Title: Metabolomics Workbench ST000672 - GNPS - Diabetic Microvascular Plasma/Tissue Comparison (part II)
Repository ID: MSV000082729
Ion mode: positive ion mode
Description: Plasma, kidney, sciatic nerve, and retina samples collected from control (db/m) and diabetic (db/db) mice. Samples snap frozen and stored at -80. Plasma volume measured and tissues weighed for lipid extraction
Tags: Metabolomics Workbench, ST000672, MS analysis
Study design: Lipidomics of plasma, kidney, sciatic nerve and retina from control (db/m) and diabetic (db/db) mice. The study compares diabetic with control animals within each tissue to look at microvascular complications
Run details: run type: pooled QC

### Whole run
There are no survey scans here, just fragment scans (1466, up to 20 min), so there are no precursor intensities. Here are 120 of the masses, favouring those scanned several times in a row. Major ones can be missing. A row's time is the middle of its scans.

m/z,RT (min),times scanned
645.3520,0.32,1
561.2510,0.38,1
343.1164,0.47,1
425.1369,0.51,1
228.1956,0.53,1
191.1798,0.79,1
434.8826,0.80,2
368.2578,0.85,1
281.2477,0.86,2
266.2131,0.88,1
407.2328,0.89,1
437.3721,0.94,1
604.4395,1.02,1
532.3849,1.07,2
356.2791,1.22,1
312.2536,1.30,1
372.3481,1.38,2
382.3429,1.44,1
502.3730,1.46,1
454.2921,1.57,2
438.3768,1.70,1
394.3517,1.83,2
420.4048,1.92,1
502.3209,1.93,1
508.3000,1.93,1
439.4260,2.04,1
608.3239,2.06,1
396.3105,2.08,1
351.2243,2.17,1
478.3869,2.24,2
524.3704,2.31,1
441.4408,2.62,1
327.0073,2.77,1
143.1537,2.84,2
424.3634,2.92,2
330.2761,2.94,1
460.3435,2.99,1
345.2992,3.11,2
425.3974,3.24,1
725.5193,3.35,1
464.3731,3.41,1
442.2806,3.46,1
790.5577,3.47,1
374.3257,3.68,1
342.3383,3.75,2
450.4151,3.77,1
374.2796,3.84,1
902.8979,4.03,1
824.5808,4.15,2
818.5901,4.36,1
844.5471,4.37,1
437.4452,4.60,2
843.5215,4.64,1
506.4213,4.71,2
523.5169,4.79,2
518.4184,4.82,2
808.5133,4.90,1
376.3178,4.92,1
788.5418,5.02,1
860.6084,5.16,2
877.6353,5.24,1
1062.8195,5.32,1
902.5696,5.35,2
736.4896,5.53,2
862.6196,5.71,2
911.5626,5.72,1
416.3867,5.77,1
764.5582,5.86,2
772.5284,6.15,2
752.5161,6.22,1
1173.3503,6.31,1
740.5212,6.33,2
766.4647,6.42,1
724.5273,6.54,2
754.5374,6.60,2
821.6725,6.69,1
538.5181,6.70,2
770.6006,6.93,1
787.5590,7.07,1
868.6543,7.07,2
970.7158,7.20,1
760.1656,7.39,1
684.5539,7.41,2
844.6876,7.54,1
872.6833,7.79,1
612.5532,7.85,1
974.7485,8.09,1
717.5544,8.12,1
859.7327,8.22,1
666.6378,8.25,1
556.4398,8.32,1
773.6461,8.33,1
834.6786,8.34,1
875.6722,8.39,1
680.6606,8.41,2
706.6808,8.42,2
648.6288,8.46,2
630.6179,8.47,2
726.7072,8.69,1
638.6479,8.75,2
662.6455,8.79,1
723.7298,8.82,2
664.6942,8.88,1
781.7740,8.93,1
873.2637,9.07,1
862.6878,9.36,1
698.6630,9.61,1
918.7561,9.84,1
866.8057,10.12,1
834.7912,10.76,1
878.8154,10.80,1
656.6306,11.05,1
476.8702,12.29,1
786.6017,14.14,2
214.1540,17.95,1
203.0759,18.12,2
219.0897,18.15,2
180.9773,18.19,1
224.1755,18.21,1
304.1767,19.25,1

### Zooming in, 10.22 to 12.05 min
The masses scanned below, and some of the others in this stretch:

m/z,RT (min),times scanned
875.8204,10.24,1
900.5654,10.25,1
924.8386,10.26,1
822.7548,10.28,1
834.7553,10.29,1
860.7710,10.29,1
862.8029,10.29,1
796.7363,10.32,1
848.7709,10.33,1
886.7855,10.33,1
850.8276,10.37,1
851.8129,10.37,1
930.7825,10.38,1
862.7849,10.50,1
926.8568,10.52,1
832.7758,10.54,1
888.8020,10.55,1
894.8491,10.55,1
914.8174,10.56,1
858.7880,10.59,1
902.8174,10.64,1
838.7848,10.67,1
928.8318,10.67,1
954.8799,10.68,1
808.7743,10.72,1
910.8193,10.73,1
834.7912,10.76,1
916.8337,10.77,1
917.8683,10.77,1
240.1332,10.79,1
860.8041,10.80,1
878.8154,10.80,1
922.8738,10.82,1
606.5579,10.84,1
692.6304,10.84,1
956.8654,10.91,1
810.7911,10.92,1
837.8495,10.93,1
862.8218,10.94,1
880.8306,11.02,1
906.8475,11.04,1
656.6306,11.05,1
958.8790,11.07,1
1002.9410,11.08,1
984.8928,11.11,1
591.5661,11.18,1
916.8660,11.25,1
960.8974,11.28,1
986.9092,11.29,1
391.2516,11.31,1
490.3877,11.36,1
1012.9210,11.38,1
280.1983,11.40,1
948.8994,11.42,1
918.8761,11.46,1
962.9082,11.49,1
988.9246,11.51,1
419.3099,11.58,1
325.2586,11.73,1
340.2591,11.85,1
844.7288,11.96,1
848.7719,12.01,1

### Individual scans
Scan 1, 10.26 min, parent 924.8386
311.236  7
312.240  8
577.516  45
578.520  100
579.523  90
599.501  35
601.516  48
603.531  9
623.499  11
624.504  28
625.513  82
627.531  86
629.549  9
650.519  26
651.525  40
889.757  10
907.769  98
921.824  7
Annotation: Ion formula probably C60H110NO5+. Another ion of the same compound would help confirm this.

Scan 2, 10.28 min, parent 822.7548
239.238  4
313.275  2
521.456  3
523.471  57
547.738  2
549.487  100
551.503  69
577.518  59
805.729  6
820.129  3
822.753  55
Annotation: triacylglycerol; TG 48:1; C51H96O6; [M+NH4]+.
Peaks:
- 822.753 C51H100NO6+ (precursor)
- 805.729 C51H97O6+
- 577.518 C37H69O4+
- 551.503 C35H67O4+
- 549.487 C35H65O4+
- 523.471 C33H63O4+
- 239.238 C16H31O+

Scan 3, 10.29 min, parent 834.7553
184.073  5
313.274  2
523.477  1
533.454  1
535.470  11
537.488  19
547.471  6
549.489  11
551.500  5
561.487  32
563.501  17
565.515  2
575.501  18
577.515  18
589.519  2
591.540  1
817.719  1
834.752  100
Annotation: triacylglycerol; TG 49:2; C52H96O6; [M+NH4]+.
Peaks:
- 834.752 C52H100NO6+ (precursor)
- 589.519 C38H69O4+
- 575.501 C37H67O4+
- 563.501 C36H67O4+
- 561.487 C36H65O4+
- 549.489 C35H65O4+
- 547.471 C35H63O4+
- 537.488 C34H65O4+
- 535.470 C34H63O4+
- 533.454 C34H61O4+
- 313.274 C19H37O3+

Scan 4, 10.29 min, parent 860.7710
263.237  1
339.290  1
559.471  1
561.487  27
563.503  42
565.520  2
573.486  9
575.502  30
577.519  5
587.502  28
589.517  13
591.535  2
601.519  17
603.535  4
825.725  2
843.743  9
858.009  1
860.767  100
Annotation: Level 3: TG 51:3 | C54H98O6 | [M+NH4]+.
Peaks:
- 860.767 C54H102NO6+ (precursor)
- 843.743 C54H99O6+
- 603.535 C39H71O4+
- 601.519 C39H69O4+
- 591.535 C38H71O4+
- 589.517 C38H69O4+
- 587.502 C38H67O4+
- 577.519 C37H69O4+
- 575.502 C37H67O4+
- 573.486 C37H65O4+
- 565.520 C36H69O4+
- 563.503 C36H67O4+
- 561.487 C36H65O4+

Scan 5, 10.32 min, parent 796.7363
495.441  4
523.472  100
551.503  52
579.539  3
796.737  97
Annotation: [M+NH4]+ of TG 46:0, C49H94O6 (rule-based lipid annotation).
Peaks:
- 796.737 C49H98NO6+ (precursor)
- 551.503 C35H67O4+
- 523.472 C33H63O4+

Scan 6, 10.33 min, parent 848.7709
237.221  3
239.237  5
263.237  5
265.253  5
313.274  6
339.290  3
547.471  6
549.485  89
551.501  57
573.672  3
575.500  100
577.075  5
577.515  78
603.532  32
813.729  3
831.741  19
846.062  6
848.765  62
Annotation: Lipid: TG 50:2 (C53H98O6, [M+NH4]+).
Peaks:
- 848.765 C53H102NO6+ (precursor)
- 831.741 C53H99O6+
- 603.532 C39H71O4+
- 575.500 C37H67O4+
- 551.501 C35H67O4+
- 549.485 C35H65O4+
- 547.471 C35H63O4+
- 313.274 C19H37O3+
- 265.253 C18H33O+
- 263.237 C18H31O+
- 239.237 C16H31O+

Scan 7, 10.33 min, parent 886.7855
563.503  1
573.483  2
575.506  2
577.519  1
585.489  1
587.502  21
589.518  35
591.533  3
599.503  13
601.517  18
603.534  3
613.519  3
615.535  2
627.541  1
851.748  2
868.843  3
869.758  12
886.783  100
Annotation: Level 3: TG 53:4 | C56H100O6 | [M+NH4]+.
Peaks:
- 886.783 C56H104NO6+ (precursor)
- 869.758 C56H101O6+
- 851.748 C56H99O5+
- 615.535 C40H71O4+
- 613.519 C40H69O4+
- 603.534 C39H71O4+
- 601.517 C39H69O4+
- 599.503 C39H67O4+
- 591.533 C38H71O4+
- 589.518 C38H69O4+
- 587.502 C38H67O4+
- 575.506 C37H67O4+
- 563.503 C36H67O4+

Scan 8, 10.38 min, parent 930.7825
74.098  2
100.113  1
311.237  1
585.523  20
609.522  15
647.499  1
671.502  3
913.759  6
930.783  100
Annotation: Losses from the precursor: NH3 to 913.759. By mass alone: 100.113 C6H14N+.

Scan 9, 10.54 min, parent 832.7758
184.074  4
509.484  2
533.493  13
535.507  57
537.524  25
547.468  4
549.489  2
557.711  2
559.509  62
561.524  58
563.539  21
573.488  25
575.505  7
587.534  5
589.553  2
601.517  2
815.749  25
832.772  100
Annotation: Ion formula probably C53H102NO5+.
Peaks:
- 832.772 C53H102NO5+ (precursor)
- 815.749 C53H99O5+
- 575.505 C37H67O4+
- 563.539 C37H71O3+
- 561.524 C37H69O3+
- 559.509 C37H67O3+
- 537.524 C35H69O3+
- 535.507 C35H67O3+
- 533.493 C35H65O3+

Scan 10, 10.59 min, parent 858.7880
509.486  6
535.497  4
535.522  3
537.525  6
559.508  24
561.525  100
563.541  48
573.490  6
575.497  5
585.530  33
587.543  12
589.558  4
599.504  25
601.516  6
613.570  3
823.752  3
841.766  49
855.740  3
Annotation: Ion formula C55H104NO5+; adduct and structure open.
Peaks:
- 841.766 C55H101O5+
- 601.516 C39H69O4+
- 589.558 C39H73O3+
- 587.543 C39H71O3+
- 573.490 C37H65O4+
- 563.541 C37H71O3+
- 561.525 C37H69O3+
- 559.508 C37H67O3+
- 537.525 C35H69O3+

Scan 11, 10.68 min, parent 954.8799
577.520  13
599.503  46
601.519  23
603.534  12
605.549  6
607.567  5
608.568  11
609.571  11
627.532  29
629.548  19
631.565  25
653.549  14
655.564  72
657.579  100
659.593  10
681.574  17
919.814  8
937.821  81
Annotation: Ion formula probably C62H116NO5+. Another ion of the same compound would help confirm this.
Peaks:
- 657.579 C43H77O4+
- 655.564 C43H75O4+
- 631.565 C41H75O4+
- 629.548 C41H73O4+
- 627.532 C41H71O4+
- 607.567 C39H75O4+
- 605.549 C39H73O4+
- 603.534 C39H71O4+
- 601.519 C39H69O4+
- 599.503 C39H67O4+
- 577.520 C37H69O4+

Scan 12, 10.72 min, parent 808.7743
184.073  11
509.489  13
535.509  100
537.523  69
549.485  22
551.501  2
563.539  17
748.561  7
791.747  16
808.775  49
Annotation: C51H102NO5+; most likely C51H98O5 as [M+NH4]+. No structure assigned. Likely class: Glycerolipids.
Peaks:
- 808.775 C51H102NO5+ (precursor)
- 791.747 C51H99O5+
- 563.539 C37H71O3+
- 537.523 C35H69O3+
- 535.509 C35H67O3+

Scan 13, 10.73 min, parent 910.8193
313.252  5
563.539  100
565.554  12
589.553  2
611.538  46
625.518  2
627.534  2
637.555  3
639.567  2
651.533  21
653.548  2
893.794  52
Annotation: Ion formula probably C59H108NO5+.
Peaks:
- 893.794 C59H105O5+
- 611.538 C41H71O3+
- 565.554 C37H73O3+
- 563.539 C37H71O3+
- 313.252 C22H33O+

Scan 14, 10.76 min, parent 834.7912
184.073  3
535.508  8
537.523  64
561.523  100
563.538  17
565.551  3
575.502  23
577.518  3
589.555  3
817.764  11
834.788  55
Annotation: C53H104NO5+; most likely C53H100O5 as [M+NH4]+. No structure assigned. Likely class: Glycerolipids.
Peaks:
- 834.788 C53H104NO5+ (precursor)
- 817.764 C53H101O5+
- 563.538 C37H71O3+
- 561.523 C37H69O3+
- 537.523 C35H69O3+
- 535.508 C35H67O3+

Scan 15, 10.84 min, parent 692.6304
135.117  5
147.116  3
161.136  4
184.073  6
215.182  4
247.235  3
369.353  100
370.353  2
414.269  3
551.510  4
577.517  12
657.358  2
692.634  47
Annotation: Lipid: CE 20:3 (C47H78O2, [M+NH4]+).
Peaks:
- 692.634 C47H82NO2+ (precursor)
- 369.353 C27H45+
- 135.117 C10H15+

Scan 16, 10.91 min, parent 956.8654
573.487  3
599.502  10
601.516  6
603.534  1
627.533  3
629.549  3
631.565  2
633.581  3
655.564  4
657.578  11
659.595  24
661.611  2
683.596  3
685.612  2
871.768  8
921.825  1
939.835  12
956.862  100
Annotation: Ion formula C61H114NO6+; adduct and structure open. Likely class: Glycerolipids.
Peaks:
- 956.862 C61H114NO6+ (precursor)
- 939.835 C61H111O6+
- 921.825 C61H109O5+
- 871.768 C55H101NO6+•
- 685.612 C45H81O4+
- 683.596 C45H79O4+
- 661.611 C43H81O4+
- 659.595 C43H79O4+
- 657.578 C43H77O4+
- 655.564 C43H75O4+
- 633.581 C41H77O4+
- 631.565 C41H75O4+
- 629.549 C41H73O4+
- 627.533 C41H71O4+
- 603.534 C39H71O4+
- 601.516 C39H69O4+
- 599.502 C39H67O4+
- 573.487 C37H65O4+

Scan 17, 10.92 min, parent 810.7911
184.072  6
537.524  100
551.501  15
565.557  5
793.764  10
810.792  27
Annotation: Ion formula probably C51H104NO5+.
Peaks:
- 810.792 C51H104NO5+ (precursor)
- 793.764 C51H101O5+
- 565.557 C37H73O3+
- 537.524 C35H69O3+

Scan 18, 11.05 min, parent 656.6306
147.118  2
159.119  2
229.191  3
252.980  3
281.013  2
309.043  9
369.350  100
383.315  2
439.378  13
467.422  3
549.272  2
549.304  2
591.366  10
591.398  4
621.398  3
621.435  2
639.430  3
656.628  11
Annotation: Lipid: CE 17:0 (C44H78O2, [M+NH4]+). Branching and the place of the chain on the backbone are not determined.
Peaks:
- 656.628 C44H82NO2+ (precursor)
- 369.350 C27H45+

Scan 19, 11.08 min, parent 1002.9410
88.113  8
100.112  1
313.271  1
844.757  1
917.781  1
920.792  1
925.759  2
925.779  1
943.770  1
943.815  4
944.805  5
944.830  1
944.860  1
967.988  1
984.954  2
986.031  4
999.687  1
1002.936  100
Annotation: Ion formula probably C64H124NO6+.

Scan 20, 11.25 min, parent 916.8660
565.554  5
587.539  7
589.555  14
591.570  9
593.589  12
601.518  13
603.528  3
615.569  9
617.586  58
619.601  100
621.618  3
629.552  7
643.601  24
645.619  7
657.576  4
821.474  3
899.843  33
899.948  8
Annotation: Ion formula probably C59H114NO5+.
Peaks:
- 899.843 C59H111O5+
- 645.619 C43H81O3+
- 643.601 C43H79O3+
- 619.601 C41H79O3+
- 617.586 C41H77O3+
- 615.569 C41H75O3+
- 593.589 C39H77O3+
- 591.570 C39H75O3+
- 589.555 C39H73O3+
- 587.539 C39H71O3+
- 565.554 C37H73O3+

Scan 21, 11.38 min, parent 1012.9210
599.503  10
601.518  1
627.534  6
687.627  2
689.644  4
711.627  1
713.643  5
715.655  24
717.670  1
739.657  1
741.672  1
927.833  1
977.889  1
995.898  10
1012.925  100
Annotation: triacylglycerol; TG 62:4; C65H118O6; [M+NH4]+.
Peaks:
- 1012.925 C65H122NO6+ (precursor)
- 995.898 C65H119O6+
- 977.889 C65H117O5+
- 713.643 C47H85O4+
- 689.644 C45H85O4+
- 687.627 C45H83O4+
- 627.534 C41H71O4+
- 599.503 C39H67O4+

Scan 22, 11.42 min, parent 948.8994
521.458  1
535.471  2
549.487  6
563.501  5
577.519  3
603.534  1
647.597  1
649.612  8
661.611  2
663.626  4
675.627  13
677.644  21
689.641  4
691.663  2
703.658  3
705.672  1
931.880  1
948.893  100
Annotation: Level 3: TG 57:1 | C60H114O6 | [M+NH4]+.
Peaks:
- 948.893 C60H118NO6+ (precursor)
- 705.672 C46H89O4+
- 703.658 C46H87O4+
- 691.663 C45H87O4+
- 689.641 C45H85O4+
- 677.644 C44H85O4+
- 675.627 C44H83O4+
- 663.626 C43H83O4+
- 661.611 C43H81O4+
- 649.612 C42H81O4+
- 647.597 C42H79O4+
- 577.519 C37H69O4+
- 563.501 C36H67O4+
- 549.487 C35H65O4+
- 535.471 C34H63O4+

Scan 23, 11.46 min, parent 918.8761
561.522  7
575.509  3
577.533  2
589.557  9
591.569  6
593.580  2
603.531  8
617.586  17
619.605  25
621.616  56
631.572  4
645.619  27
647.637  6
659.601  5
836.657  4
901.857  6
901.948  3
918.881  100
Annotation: Ion formula probably C59H116NO5+.
Peaks:
- 918.881 C59H116NO5+ (precursor)
- 901.857 C59H113O5+
- 647.637 C43H83O3+
- 645.619 C43H81O3+
- 621.616 C41H81O3+
- 619.605 C41H79O3+
- 617.586 C41H77O3+
- 591.569 C39H75O3+
- 589.557 C39H73O3+
- 561.522 C37H69O3+

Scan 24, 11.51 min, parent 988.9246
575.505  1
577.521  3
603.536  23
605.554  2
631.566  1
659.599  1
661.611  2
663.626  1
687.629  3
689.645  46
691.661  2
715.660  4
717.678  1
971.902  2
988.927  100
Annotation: Lipid: TG 60:2 (C63H118O6, [M+NH4]+).
Peaks:
- 988.927 C63H122NO6+ (precursor)
- 715.660 C47H87O4+
- 691.661 C45H87O4+
- 689.645 C45H85O4+
- 687.629 C45H83O4+
- 605.554 C39H73O4+
- 603.536 C39H71O4+
- 577.521 C37H69O4+

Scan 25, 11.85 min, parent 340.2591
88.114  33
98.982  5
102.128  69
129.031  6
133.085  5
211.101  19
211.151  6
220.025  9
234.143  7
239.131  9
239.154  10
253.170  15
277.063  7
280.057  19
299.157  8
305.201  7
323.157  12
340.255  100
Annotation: By mass alone: 102.128 C6H16N+.

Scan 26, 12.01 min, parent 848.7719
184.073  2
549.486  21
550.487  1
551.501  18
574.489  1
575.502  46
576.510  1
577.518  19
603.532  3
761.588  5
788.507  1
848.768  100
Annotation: [M+NH4]+ of TG 50:2, C53H98O6 (rule-based lipid annotation).
Peaks:
- 848.768 C53H102NO6+ (precursor)
- 603.532 C39H71O4+
- 577.518 C37H69O4+
- 575.502 C37H67O4+
- 551.501 C35H67O4+
- 549.486 C35H65O4+

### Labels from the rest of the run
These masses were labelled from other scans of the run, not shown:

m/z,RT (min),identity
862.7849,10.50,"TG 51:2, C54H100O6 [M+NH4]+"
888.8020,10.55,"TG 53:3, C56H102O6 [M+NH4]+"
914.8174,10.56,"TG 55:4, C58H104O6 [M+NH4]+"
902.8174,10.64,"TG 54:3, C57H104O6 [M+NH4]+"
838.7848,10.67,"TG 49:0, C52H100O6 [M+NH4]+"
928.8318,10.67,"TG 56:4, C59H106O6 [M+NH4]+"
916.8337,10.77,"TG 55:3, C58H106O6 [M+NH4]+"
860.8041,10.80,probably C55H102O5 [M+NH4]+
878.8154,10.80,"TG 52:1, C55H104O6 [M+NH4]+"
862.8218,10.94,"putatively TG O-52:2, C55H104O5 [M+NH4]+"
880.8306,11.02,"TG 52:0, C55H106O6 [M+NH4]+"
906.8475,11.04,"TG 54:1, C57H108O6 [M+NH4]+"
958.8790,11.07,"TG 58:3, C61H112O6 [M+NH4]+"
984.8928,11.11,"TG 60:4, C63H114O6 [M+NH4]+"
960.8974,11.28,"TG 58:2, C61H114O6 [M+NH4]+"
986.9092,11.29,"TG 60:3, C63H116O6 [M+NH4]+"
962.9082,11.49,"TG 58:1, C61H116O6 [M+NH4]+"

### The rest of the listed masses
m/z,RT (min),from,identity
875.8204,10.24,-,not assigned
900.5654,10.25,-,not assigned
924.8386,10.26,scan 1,tentatively C60H110NO5+
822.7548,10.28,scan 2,"TG 48:1, C51H96O6 [M+NH4]+"
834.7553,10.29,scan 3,"TG 49:2, C52H96O6 [M+NH4]+"
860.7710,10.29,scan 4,"TG 51:3, C54H98O6 [M+NH4]+"
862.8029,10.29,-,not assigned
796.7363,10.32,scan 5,"TG 46:0, C49H94O6 [M+NH4]+"
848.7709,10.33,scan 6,"TG 50:2, C53H98O6 [M+NH4]+"
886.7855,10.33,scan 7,"TG 53:4, C56H100O6 [M+NH4]+"
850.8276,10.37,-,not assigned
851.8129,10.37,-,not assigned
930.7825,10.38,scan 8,not assigned
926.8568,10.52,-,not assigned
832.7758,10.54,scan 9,tentatively C53H102NO5+
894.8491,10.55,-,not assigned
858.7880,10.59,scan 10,C55H104NO5+
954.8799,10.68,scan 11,tentatively C62H116NO5+
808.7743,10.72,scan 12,probably C51H98O5 [M+NH4]+
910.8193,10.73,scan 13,tentatively C59H108NO5+
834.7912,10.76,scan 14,probably C53H100O5 [M+NH4]+
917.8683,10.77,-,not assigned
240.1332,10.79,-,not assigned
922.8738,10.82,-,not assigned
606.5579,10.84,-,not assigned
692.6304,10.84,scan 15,"CE 20:3, C47H78O2 [M+NH4]+"
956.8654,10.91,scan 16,C61H114NO6+
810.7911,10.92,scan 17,tentatively C51H104NO5+
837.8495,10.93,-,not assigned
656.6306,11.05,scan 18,"CE 17:0, C44H78O2 [M+NH4]+"
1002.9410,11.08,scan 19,tentatively C64H124NO6+
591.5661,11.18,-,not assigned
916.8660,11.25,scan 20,tentatively C59H114NO5+
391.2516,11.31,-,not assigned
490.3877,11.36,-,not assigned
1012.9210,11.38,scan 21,"TG 62:4, C65H118O6 [M+NH4]+"
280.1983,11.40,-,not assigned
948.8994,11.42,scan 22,"TG 57:1, C60H114O6 [M+NH4]+"
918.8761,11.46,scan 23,tentatively C59H116NO5+
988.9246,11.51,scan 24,"TG 60:2, C63H118O6 [M+NH4]+"
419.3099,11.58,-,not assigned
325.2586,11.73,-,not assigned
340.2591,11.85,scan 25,not assigned
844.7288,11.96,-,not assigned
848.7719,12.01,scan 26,"TG 50:2, C53H98O6 [M+NH4]+"